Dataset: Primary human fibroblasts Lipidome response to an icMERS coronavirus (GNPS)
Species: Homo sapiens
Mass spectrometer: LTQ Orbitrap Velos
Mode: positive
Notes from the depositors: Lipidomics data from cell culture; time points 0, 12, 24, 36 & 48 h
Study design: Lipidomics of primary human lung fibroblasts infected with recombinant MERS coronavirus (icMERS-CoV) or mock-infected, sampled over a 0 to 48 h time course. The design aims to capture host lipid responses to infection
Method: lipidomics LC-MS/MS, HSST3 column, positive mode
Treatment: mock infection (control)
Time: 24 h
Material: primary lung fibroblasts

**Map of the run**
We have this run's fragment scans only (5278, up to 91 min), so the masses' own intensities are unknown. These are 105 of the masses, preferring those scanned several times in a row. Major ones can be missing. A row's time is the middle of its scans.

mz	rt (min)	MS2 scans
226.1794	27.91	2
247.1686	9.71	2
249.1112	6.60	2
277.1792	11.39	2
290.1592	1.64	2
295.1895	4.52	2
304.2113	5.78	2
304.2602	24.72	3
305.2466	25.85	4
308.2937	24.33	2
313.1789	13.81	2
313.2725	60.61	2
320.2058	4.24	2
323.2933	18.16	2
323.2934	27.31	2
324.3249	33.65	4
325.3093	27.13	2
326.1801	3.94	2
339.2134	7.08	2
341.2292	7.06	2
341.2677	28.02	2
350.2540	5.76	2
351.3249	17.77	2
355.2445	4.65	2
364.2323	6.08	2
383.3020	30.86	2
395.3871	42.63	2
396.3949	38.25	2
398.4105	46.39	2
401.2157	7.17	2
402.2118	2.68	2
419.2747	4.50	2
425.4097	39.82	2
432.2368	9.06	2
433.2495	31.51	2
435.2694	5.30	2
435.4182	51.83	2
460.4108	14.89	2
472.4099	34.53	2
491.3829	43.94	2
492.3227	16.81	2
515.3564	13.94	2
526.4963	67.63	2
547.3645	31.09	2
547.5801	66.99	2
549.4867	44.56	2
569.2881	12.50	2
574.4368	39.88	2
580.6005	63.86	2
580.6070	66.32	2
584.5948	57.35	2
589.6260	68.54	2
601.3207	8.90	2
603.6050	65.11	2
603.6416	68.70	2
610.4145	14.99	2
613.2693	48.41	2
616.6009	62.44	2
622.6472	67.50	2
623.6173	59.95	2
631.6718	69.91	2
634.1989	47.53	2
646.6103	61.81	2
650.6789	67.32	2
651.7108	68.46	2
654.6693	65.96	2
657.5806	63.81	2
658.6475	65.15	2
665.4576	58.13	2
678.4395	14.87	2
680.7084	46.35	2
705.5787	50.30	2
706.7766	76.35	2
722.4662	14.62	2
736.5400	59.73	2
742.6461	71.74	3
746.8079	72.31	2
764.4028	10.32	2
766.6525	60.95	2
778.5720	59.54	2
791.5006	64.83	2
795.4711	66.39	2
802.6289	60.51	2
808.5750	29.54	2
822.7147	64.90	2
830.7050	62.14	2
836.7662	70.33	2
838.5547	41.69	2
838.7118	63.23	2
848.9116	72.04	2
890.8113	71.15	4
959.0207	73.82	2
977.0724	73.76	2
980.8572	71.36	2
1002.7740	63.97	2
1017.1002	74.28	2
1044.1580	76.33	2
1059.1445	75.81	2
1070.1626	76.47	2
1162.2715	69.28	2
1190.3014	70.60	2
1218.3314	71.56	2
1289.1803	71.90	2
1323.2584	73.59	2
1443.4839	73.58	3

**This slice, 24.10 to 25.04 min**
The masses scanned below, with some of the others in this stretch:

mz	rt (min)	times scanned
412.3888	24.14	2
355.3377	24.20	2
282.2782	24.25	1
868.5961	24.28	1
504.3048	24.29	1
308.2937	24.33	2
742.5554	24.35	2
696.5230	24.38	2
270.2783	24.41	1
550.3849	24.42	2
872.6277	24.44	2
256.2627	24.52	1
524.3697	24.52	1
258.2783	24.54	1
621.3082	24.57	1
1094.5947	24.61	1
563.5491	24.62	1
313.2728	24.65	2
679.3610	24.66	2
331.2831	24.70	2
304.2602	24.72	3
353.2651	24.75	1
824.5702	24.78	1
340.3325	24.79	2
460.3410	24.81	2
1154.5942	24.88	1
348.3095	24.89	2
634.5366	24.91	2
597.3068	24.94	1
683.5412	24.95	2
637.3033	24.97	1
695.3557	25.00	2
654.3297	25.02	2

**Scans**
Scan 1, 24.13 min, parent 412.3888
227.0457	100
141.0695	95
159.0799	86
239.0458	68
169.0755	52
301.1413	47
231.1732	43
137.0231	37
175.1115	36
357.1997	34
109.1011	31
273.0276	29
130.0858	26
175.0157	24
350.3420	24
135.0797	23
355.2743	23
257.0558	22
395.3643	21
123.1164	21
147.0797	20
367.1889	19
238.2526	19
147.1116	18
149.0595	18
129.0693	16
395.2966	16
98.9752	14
Losses from the precursor: NH3 to 395.3643. By mass alone: 147.1116 C6H15N2O2+, 141.0695 C11H9+, 129.0693 C10H9+, 123.1164 C9H15+, 109.1011 C8H13+.

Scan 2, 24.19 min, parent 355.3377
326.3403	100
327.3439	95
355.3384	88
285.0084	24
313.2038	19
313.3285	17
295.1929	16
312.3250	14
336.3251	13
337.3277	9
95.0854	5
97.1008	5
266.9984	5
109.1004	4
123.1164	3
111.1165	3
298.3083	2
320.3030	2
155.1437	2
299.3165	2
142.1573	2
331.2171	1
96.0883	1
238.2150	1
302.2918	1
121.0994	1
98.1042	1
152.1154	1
Losses from the precursor: CO to 327.3439, C2H2O to 313.3285. By mass alone: 95.0854 C7H11+.

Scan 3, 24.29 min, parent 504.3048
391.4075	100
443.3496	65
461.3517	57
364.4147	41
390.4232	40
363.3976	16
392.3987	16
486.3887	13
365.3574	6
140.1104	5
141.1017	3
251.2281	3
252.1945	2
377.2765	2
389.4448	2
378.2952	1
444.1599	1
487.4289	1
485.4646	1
The ion is C23H48NNaO7P+. This scan alone may not settle the call. Some main peaks are unassigned, so the spectrum may be mixed.

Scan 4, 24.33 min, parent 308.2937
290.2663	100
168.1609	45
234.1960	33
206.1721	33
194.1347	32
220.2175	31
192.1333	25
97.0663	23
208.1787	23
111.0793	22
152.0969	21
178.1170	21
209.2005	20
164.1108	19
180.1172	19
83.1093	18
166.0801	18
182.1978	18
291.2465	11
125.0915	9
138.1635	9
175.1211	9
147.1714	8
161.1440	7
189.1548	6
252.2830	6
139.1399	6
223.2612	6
The ion is C20H38NO+. This scan alone may not settle the call. Some main peaks are unassigned, so the spectrum may be mixed.

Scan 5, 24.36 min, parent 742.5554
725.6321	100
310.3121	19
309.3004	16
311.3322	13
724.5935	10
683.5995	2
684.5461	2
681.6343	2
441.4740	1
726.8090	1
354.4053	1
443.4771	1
Best ion formula, uncertain: C38H78NO12+. What was isolated is the M+2 isotope of that ion.

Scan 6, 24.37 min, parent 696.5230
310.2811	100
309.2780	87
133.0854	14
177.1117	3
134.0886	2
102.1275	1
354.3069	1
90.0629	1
The ion is C36H74NO11+. Estimated probability 0.95. Likely class: Fatty Acyls.
Peaks:
- m/z 309.2780 C20H37O2+
- m/z 133.0854 C6H13O3+

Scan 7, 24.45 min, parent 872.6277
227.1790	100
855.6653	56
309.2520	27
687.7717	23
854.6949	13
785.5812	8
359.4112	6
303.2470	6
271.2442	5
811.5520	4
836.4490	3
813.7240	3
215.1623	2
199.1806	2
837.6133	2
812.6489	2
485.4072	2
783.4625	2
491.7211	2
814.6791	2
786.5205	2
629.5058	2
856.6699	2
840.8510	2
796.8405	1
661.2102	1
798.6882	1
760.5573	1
The ion is C44H90NO15+. This scan alone may not settle the call. Some main peaks are unassigned, so the spectrum may be mixed.

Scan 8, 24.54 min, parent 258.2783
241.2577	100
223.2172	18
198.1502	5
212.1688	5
Best ion formula, uncertain: C16H36NO+.

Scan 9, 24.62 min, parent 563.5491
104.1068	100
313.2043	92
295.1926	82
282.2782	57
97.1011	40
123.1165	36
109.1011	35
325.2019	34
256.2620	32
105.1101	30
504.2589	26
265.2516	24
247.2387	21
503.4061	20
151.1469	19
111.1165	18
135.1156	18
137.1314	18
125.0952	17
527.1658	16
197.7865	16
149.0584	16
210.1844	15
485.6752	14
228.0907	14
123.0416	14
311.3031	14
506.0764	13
Best ion formula, uncertain: C36H71N2O2+. Another ion of the same compound would help confirm this.

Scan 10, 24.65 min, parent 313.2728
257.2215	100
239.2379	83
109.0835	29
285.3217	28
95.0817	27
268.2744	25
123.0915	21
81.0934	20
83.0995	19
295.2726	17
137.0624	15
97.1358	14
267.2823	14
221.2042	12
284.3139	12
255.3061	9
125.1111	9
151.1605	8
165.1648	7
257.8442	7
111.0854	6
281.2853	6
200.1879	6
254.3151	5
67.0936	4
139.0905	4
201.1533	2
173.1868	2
The ion is C19H37O3+. This scan alone may not settle the call. Some main peaks are unassigned, so the spectrum may be mixed.

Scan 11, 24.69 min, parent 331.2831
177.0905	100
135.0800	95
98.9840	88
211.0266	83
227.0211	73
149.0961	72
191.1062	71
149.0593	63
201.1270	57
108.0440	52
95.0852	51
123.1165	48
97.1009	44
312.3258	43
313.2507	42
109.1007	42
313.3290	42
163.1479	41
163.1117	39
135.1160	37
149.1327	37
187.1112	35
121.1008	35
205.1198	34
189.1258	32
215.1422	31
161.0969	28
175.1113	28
Best ion formula, uncertain: C19H39O4+.

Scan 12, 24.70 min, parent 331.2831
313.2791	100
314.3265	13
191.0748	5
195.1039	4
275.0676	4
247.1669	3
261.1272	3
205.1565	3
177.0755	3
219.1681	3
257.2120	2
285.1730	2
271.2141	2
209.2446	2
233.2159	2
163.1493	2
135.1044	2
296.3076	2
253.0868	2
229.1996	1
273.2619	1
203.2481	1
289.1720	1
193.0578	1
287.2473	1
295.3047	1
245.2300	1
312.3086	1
The ion is C19H39O4+. Some main peaks are unassigned, so the spectrum may be mixed.

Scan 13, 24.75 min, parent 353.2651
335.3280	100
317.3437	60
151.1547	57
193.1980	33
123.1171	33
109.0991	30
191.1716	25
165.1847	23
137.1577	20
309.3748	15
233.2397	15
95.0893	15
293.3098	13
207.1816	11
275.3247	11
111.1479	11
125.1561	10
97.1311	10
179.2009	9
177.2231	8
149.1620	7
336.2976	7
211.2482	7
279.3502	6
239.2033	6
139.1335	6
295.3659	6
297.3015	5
The ion is C19H38NaO4+. Another ion of the same compound would help confirm this. Some main peaks are unassigned, so the spectrum may be mixed.

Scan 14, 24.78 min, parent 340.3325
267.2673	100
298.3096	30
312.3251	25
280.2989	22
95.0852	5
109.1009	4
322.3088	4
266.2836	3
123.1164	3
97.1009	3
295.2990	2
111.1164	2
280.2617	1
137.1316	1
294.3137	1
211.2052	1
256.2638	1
Ranked ion formulas (unconfirmed): C20H42N3O+, score 0.17. By mass alone: 95.0852 C7H11+.

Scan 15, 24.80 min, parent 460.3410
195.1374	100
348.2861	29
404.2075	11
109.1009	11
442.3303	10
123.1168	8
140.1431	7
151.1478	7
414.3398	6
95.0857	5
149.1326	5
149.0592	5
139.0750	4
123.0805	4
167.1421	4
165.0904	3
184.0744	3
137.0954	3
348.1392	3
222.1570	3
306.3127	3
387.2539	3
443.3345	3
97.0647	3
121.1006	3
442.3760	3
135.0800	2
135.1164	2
Best ion formula, uncertain: C28H46NO4+. Estimated probability 0.69.
Peaks:
- m/z 442.3303 C28H44NO3+
- m/z 195.1374 C12H19O2+
- m/z 151.1478 C11H19+
- m/z 149.1326 C11H17+
- m/z 149.0592 C9H9O2+
- m/z 140.1431 C9H18N+
- m/z 139.0750 C8H11O2+
- m/z 123.1168 C9H15+
- m/z 109.1009 C8H13+
- m/z 95.0857 C7H11+

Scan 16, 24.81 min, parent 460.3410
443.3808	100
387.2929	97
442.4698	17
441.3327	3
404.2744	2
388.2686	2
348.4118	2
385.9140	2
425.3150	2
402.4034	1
Best ion formula, uncertain: C28H46NO4+. This scan alone may not settle the call. Some main peaks are unassigned, so the spectrum may be mixed.

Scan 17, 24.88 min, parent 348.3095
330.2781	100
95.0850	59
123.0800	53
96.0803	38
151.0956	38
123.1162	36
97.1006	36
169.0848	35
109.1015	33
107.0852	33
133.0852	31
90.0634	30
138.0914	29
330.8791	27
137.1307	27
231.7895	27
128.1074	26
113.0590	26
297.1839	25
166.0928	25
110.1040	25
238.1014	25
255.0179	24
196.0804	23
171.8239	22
By mass alone: 138.0914 C8H12NO+, 128.1074 C7H14NO+, 123.1162 C9H15+, 109.1015 C8H13+, 107.0852 C8H11+, 97.1006 C7H13+, 96.0803 C6H10N+, 95.0850 C7H11+.

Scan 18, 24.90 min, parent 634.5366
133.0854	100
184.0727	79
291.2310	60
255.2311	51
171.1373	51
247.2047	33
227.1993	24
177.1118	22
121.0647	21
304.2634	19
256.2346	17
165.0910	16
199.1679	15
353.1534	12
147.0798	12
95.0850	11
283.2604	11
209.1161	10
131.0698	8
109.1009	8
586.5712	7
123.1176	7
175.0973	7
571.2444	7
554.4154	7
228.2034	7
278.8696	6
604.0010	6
By mass alone: 121.0647 C8H9O+, 109.1009 C8H13+, 95.0850 C7H11+.

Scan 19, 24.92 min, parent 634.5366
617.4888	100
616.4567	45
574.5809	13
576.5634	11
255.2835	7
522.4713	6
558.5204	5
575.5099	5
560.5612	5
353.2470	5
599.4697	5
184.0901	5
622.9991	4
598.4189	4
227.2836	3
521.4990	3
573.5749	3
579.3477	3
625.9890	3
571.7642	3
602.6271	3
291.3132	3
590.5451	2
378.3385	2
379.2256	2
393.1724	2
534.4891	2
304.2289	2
Best ion formula, uncertain: C39H72NO5+. This scan alone may not settle the call. Some main peaks are unassigned, so the spectrum may be mixed.

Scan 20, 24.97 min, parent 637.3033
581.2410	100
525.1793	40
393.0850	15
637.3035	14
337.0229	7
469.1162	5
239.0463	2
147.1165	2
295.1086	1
Ranked ion formulas (unconfirmed): C27H50NaO15+, score 0.33. Losses from the precursor: C4H8 to 581.2410.

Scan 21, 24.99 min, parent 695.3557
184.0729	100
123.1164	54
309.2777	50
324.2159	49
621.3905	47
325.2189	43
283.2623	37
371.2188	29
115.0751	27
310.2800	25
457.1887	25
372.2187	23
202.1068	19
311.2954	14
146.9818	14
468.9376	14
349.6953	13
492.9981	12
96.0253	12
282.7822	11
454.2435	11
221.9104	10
By mass alone: 123.1164 C9H15+, 115.0751 C6H11O2+.

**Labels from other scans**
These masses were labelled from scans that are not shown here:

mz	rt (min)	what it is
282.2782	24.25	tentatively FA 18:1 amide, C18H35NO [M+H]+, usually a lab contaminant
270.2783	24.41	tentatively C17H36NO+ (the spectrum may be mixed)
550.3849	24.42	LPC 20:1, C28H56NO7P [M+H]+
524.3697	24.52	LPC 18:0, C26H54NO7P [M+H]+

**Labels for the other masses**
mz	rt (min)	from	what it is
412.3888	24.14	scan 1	unknown
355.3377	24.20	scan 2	unknown
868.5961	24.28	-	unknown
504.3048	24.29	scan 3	probably C23H48NNaO7P+ (the spectrum may be mixed)
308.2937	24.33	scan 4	probably C20H38NO+ (the spectrum may be mixed)
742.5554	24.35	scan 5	perhaps an isotope peak of C38H78NO12+
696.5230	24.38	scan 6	C36H74NO11+
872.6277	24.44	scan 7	probably C44H90NO15+ (the spectrum may be mixed)
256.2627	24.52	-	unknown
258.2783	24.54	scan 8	tentatively C16H36NO+
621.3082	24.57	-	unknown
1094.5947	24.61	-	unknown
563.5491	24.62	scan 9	tentatively C36H71N2O2+
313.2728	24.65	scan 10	probably C19H37O3+ (the spectrum may be mixed)
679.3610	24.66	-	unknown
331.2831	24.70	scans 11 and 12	tentatively C19H39O4+
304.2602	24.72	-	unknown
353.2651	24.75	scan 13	probably C19H38NaO4+ (the spectrum may be mixed)
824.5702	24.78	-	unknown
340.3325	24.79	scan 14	unknown
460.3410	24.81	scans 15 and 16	tentatively C28H46NO4+
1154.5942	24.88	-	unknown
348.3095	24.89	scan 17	unknown
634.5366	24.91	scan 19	tentatively C39H72NO5+ (the spectrum may be mixed)
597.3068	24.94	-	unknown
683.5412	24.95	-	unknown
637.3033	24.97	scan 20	unknown
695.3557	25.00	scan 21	unknown
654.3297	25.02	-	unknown